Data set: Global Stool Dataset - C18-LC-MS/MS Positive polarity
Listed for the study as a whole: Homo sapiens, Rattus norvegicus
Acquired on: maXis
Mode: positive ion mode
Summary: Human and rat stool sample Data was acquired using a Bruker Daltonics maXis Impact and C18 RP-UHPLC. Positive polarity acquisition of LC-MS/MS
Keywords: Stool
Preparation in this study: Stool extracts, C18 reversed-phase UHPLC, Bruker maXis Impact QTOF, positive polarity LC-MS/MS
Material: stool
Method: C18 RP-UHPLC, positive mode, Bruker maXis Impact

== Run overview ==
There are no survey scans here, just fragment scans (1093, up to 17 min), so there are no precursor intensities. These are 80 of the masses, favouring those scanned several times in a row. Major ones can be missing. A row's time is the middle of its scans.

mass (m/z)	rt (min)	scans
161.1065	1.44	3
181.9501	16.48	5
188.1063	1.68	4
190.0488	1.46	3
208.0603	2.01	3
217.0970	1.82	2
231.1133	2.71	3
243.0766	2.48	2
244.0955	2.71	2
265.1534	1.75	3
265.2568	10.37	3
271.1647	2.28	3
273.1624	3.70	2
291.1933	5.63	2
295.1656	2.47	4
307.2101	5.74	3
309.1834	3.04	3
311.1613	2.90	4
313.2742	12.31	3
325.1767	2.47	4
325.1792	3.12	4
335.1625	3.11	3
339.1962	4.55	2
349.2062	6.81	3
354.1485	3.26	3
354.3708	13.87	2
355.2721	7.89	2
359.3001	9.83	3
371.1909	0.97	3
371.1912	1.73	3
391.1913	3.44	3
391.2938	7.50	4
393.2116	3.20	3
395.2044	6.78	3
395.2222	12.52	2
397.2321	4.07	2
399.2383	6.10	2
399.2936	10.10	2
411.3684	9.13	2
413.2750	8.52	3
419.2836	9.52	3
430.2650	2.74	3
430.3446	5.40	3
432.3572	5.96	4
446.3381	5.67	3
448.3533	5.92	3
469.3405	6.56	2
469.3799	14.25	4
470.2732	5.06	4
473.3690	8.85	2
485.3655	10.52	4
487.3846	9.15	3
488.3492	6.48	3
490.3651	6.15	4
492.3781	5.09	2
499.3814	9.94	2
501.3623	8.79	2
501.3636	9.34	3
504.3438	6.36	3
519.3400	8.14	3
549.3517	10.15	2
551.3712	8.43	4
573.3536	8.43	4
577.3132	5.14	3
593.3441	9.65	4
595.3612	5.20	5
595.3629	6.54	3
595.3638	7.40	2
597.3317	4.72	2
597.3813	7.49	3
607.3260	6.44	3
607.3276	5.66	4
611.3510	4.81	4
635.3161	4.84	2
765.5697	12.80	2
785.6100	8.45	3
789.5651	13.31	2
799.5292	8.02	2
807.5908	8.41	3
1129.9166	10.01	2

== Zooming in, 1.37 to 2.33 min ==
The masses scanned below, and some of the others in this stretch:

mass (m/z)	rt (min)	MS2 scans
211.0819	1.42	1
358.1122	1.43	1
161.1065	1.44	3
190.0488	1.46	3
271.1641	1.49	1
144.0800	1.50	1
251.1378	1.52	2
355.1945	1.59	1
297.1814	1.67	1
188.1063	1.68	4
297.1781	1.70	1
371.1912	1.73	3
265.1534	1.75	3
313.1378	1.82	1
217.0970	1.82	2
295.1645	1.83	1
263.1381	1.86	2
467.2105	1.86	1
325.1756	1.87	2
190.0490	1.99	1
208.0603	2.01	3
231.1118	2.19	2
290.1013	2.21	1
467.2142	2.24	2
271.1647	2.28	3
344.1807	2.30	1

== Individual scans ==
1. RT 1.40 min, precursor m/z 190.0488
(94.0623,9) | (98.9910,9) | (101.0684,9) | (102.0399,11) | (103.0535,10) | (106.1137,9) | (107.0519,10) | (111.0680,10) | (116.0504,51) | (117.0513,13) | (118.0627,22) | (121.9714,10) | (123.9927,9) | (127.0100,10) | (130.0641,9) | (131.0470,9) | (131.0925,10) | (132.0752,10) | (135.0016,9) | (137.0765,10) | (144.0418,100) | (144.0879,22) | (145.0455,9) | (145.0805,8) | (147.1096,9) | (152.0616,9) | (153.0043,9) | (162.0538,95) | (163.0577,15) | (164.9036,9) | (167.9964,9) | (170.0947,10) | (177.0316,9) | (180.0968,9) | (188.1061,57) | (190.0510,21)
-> Likely formula C10H7NO3 ([M+H]+, ion C10H8NO3+).

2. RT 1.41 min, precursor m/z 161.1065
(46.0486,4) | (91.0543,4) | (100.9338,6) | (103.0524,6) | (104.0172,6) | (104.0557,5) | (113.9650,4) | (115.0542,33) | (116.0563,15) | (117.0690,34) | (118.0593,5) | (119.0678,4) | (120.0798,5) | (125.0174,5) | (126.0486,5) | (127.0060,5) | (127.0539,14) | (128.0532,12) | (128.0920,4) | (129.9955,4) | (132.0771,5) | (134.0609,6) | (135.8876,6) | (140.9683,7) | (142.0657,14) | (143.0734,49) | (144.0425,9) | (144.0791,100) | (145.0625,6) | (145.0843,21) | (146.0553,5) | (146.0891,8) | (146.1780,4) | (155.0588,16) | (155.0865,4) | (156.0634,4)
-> [M+H]+ of C10H12N2, probably Tryptamine, NCCc1c[nH]c2ccccc12. Confidence 0.80. Likely class: Indoles and derivatives.
Ranked candidates for C10H12N2 [M+H]+:
80% Tryptamine, NCCc1c[nH]c2ccccc12
20% not listed
Fragment ions:
91.0543 C7H7+ (C3H6N2 lost)
115.0542 C9H7+ (CH6N2 lost)
117.0690 C9H9+ (CH4N2 lost)
120.0798 C8H10N+ (C2H3N lost)
144.0791 C10H10N+ (NH3 lost)

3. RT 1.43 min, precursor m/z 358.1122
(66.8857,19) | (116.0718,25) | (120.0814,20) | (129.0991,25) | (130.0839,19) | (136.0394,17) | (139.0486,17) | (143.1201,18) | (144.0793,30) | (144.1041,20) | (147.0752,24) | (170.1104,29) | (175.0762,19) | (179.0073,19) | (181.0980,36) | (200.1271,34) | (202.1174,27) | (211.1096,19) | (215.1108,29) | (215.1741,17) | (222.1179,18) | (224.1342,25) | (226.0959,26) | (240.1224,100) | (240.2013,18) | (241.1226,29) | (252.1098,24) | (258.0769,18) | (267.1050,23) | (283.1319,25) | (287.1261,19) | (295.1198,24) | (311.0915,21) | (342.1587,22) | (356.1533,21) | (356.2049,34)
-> By mass alone: 147.0752 C5H11N2O3+, 120.0814 C8H10N+. Often a marker: 120.0814 (phenylalanine immonium); isomers are possible.

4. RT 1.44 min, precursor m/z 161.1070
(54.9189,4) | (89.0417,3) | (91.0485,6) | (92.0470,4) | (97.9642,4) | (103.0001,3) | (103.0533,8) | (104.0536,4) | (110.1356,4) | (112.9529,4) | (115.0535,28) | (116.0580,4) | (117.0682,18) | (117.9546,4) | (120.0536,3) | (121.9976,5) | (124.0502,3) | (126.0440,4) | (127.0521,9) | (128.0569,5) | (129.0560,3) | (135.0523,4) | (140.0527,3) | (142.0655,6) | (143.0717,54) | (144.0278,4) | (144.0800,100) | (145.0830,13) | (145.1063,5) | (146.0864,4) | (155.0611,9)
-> [M+H]+ of C10H12N2, probably Tryptamine, NCCc1c[nH]c2ccccc12. Confidence 0.80. Likely class: Indoles and derivatives.
Ranked candidates for C10H12N2 [M+H]+:
80% Tryptamine, NCCc1c[nH]c2ccccc12
20% not listed
Fragment ions:
103.0533 C8H7+ (C2H6N2 lost)
115.0535 C9H7+ (CH6N2 lost)
117.0682 C9H9+ (CH4N2 lost)
144.0800 C10H10N+ (NH3 lost)

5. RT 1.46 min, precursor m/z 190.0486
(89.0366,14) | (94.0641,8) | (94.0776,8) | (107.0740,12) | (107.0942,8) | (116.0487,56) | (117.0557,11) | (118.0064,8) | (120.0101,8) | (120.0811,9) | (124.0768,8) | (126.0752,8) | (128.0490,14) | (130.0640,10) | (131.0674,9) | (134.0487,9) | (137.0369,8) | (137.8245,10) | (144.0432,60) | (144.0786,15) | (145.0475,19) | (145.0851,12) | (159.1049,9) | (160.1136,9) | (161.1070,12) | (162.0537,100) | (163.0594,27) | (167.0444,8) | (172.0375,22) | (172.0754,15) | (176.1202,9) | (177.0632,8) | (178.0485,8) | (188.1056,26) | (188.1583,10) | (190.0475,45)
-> Composition C10H8NO3+; not identified further. Confidence 0.98.
Ranked candidates for C10H7NO3 [M+H]+:
10% Kynurenic acid, O=C(O)c1cc(=O)c2ccccc2[nH]1
90% not listed
Fragment ions:
116.0487 C8H6N+ (C2H2O3 lost)
128.0490 C9H6N+ (CH2O3 lost)
144.0432 C9H6NO+ (CH2O2 lost)
162.0537 C9H8NO2+ (CO lost)
172.0375 C10H6NO2+ (H2O lost)
190.0475 C10H8NO3+ (precursor)

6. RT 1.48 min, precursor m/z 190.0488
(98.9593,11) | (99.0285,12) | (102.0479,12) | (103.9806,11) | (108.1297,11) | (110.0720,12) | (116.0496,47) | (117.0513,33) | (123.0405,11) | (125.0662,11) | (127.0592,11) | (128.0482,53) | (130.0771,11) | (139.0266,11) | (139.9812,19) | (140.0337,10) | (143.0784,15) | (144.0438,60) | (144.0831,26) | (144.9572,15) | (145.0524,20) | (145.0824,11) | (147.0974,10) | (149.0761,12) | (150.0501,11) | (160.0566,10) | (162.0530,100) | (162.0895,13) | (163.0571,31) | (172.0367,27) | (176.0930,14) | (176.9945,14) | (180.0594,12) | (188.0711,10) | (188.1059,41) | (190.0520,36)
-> Likely formula C10H7NO3 ([M+H]+, ion C10H8NO3+). Much of the strong signal is not assigned to this ion.

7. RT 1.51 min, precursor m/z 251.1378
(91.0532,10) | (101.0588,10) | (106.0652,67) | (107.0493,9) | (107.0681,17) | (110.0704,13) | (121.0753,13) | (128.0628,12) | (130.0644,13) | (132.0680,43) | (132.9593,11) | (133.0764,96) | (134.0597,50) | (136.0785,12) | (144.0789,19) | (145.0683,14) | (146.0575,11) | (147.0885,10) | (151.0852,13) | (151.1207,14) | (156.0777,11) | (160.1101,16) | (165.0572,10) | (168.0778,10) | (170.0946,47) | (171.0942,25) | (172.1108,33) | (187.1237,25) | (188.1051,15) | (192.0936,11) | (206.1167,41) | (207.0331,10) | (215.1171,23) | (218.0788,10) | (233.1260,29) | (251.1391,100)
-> Tentative composition C13H19N2O3+. Confidence 0.58.
Fragment ions:
91.0532 C7H7+
101.0588 C5H9O2+
106.0652 C7H8N+
107.0493 C7H7O+
121.0753 C7H9N2+
130.0644 C9H8N+
133.0764 C8H9N2+
134.0597 C8H8NO+
151.0852 C8H11N2O+
170.0946 C12H12N+
172.1108 C12H14N+ (CH5NO3 lost)
187.1237 C12H15N2+ (CH2O2 + H2O lost)
188.1051 C12H14NO+ (CH5NO2 lost)
206.1167 C12H16NO2+ (CH3NO lost)
215.1171 C13H15N2O+ (2 H2O lost)
233.1260 C13H17N2O2+ (H2O lost)
251.1391 C13H19N2O3+ (precursor)

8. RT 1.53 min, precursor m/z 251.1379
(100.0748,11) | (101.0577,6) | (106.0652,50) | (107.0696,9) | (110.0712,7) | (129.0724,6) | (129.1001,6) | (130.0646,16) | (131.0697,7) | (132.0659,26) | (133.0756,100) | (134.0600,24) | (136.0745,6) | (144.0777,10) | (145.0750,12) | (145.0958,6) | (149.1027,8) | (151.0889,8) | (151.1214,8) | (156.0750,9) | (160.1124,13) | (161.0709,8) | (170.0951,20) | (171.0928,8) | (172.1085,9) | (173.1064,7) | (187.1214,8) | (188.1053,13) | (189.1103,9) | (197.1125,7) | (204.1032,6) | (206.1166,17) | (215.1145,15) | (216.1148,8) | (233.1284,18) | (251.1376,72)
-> Tentative composition C13H19N2O3+. Confidence 0.58.
Fragment ions:
100.0748 C5H10NO+
106.0652 C7H8N+
130.0646 C9H8N+
132.0659 C5H10NO3+
133.0756 C8H9N2+
134.0600 C8H8NO+
136.0745 C8H10NO+
145.0750 C9H9N2+
145.0958 C6H13N2O2+
151.1214 C9H15N2+
160.1124 C11H14N+ (C2H5NO3 lost)
161.0709 C9H9N2O+ (C4H10O2 lost)
170.0951 C12H12N+
173.1064 C11H13N2+ (C2H6O3 lost)
187.1214 C12H15N2+ (CH2O2 + H2O lost)
188.1053 C12H14NO+ (CH5NO2 lost)
206.1166 C12H16NO2+ (CH3NO lost)
233.1284 C13H17N2O2+ (H2O lost)
251.1376 C13H19N2O3+ (precursor)

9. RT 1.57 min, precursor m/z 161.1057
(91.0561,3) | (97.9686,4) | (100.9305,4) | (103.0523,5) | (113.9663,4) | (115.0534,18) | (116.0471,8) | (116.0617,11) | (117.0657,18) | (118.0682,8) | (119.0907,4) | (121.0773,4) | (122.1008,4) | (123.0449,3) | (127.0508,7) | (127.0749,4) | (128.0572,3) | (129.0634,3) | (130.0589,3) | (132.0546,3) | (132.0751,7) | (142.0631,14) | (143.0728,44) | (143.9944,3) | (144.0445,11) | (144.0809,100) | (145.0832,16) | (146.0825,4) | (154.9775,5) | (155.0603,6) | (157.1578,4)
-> [M+H]+ of C10H12N2, probably Tryptamine, NCCc1c[nH]c2ccccc12. Confidence 0.80. Likely class: Indoles and derivatives.
Ranked candidates for C10H12N2 [M+H]+:
80% Tryptamine, NCCc1c[nH]c2ccccc12
20% not listed
Fragment ions:
115.0534 C9H7+ (CH6N2 lost)
144.0809 C10H10N+ (NH3 lost)

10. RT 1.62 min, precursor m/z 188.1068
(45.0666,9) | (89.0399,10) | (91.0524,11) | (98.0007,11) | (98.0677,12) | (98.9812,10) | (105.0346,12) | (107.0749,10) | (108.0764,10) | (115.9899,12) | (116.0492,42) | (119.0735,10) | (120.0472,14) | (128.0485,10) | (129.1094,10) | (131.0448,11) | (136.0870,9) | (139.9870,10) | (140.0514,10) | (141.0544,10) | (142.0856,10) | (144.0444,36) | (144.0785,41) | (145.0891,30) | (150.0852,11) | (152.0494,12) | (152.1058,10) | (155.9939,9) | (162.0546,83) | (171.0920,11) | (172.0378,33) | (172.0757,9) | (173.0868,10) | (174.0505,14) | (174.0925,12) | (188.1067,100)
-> Likely formula C12H13NO ([M+H]+, ion C12H14NO+). Much of the strong signal is not assigned to this ion.

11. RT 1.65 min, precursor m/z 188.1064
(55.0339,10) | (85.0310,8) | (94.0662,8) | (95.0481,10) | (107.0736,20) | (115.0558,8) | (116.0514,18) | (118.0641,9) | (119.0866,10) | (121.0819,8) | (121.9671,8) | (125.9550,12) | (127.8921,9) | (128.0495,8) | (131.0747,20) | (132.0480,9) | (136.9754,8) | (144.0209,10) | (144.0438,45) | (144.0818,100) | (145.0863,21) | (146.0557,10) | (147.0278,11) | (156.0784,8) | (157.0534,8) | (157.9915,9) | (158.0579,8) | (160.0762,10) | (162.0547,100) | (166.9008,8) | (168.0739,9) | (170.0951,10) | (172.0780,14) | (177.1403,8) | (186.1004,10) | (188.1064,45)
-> Likely formula C12H13NO ([M+H]+, ion C12H14NO+).

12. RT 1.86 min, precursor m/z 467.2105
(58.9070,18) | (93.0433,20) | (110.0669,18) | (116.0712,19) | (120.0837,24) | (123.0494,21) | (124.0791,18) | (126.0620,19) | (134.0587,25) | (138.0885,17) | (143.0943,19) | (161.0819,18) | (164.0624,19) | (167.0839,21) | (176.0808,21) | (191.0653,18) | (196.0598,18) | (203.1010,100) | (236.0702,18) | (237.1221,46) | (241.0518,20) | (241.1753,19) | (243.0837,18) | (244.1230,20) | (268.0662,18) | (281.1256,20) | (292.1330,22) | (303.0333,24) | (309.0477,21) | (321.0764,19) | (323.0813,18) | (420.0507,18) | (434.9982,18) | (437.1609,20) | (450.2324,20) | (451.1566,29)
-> By mass alone: 116.0712 C5H10NO2+.

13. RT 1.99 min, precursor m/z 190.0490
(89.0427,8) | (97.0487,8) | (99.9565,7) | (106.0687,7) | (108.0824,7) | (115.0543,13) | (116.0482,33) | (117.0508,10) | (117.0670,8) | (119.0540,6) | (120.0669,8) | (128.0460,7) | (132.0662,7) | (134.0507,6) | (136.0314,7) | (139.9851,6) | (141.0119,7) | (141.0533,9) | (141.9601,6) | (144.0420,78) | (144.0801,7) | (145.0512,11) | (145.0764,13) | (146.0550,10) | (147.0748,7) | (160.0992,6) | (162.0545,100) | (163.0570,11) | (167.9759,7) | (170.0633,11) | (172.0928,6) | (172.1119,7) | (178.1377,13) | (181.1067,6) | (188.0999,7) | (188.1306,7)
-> Likely formula C10H7NO3 ([M+H]+, ion C10H8NO3+). Confidence 0.92.
Ranked candidates for C10H7NO3 [M+H]+:
26% Kynurenic acid, O=C(O)c1cc(=O)c2ccccc2[nH]1
5% 8-hydroxy-2-quinolinecarboxylic acid, O=C(O)c1ccc2cccc(O)c2n1
69% not listed
Fragment ions:
115.0543 C9H7+ (CHNO3 lost)
116.0482 C8H6N+ (C2H2O3 lost)
162.0545 C9H8NO2+ (CO lost)

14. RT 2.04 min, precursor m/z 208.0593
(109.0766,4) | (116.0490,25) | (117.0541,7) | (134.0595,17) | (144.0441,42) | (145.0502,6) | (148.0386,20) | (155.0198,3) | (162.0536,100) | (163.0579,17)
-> Likely formula C10H9NO4 ([M+H]+, ion C10H10NO4+). Confidence 0.97.
Ranked candidates for C10H9NO4 [M+H]+:
14% 2-(7-hydroxy-2-oxo-1,3-dihydroindol-3-yl)acetic acid, O=C(O)CC1C(=O)Nc2c(O)cccc21
5% 2-(6-hydroxy-2-oxo-1,3-dihydroindol-3-yl)acetic acid, O=C(O)CC1C(=O)Nc2cc(O)ccc21
3% 2-(5-hydroxy-2-oxo-1,3-dihydroindol-3-yl)acetic acid, O=C(O)CC1C(=O)Nc2ccc(O)cc21 (in silico)
78% not listed
Fragment ions:
116.0490 C8H6N+ (C2H4O4 lost)
134.0595 C8H8NO+ (C2H2O3 lost)
144.0441 C9H6NO+ (CH2O2 + H2O lost)
148.0386 C8H6NO2+ (C2H4O2 lost)
162.0536 C9H8NO2+ (CH2O2 lost)

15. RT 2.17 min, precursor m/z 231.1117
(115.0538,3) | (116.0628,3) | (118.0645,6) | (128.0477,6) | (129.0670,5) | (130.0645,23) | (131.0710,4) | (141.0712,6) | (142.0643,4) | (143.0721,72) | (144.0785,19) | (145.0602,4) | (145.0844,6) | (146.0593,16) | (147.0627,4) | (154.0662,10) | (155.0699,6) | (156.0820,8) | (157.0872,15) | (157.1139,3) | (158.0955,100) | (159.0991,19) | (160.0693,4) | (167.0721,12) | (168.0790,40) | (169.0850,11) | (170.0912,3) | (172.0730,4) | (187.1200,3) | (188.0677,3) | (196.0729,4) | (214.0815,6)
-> Formula C13H14N2O2, ion [M+H]+. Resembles Tetrahydroharman-3-carboxylic acid (CC1NC(C(=O)O)Cc2c1[nH]c1ccccc21) but not peak for peak; possibly an isomer.
Fragment ions:
115.0538 C9H7+
118.0645 C8H8N+
130.0645 C9H8N+
142.0643 C10H8N+ (C3H7NO2 lost)
146.0593 C9H8NO+ (C4H7NO lost)
158.0955 C11H12N+ (C2H3NO2 lost)
168.0790 C12H10N+ (CH5NO2 lost)

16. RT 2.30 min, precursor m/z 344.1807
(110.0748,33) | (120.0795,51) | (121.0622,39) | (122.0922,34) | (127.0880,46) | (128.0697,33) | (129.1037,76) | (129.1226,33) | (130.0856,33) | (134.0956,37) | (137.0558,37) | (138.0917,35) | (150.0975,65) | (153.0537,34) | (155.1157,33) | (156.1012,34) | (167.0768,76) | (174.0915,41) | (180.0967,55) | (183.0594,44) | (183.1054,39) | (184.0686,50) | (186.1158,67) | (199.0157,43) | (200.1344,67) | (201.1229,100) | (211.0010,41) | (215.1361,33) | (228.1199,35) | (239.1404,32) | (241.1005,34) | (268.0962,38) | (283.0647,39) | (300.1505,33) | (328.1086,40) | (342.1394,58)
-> Tentative composition C15H26N3O6+. The call may need more than this one scan.

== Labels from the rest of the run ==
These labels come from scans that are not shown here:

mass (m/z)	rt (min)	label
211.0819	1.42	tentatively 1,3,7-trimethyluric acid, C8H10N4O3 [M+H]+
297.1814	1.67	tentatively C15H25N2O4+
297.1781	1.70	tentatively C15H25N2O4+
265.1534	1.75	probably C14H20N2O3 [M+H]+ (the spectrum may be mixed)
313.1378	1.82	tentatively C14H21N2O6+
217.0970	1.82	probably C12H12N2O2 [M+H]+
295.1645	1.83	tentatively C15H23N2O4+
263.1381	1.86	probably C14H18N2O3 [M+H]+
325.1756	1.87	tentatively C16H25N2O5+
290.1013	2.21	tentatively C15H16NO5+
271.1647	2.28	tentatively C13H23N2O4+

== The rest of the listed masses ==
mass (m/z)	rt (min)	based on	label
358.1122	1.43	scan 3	no label
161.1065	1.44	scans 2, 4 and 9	likely Tryptamine, C10H12N2 [M+H]+
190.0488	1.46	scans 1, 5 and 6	probably C10H7NO3 [M+H]+
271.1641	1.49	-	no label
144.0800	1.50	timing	probably [M+H-NH3]+ of the molecule that gives 161.1065 (likely Tryptamine)
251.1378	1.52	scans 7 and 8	tentatively C13H19N2O3+
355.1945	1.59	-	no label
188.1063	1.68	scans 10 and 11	probably C12H13NO [M+H]+ (the spectrum may be mixed)
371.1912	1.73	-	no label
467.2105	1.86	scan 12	no label
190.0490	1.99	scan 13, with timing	probably [M+H-H2O]+ of the molecule that gives 208.0603 (C10H9NO4)
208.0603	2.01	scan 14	probably C10H9NO4 [M+H]+
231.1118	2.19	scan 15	tentatively Tetrahydroharman-3-carboxylic acid or an isomer, C13H14N2O2 [M+H]+
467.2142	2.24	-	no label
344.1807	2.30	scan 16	tentatively C15H26N3O6+

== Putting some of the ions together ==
- At 1.44 min, 2 masses probably come from one molecule, likely Tryptamine (C10H12N2): 161.1065 [M+H]+ and 144.0800 [M+H-NH3]+.
- At 2.01 min, 2 masses probably come from one molecule, C10H9NO4: 208.0603 [M+H]+ and 190.0490 [M+H-H2O]+.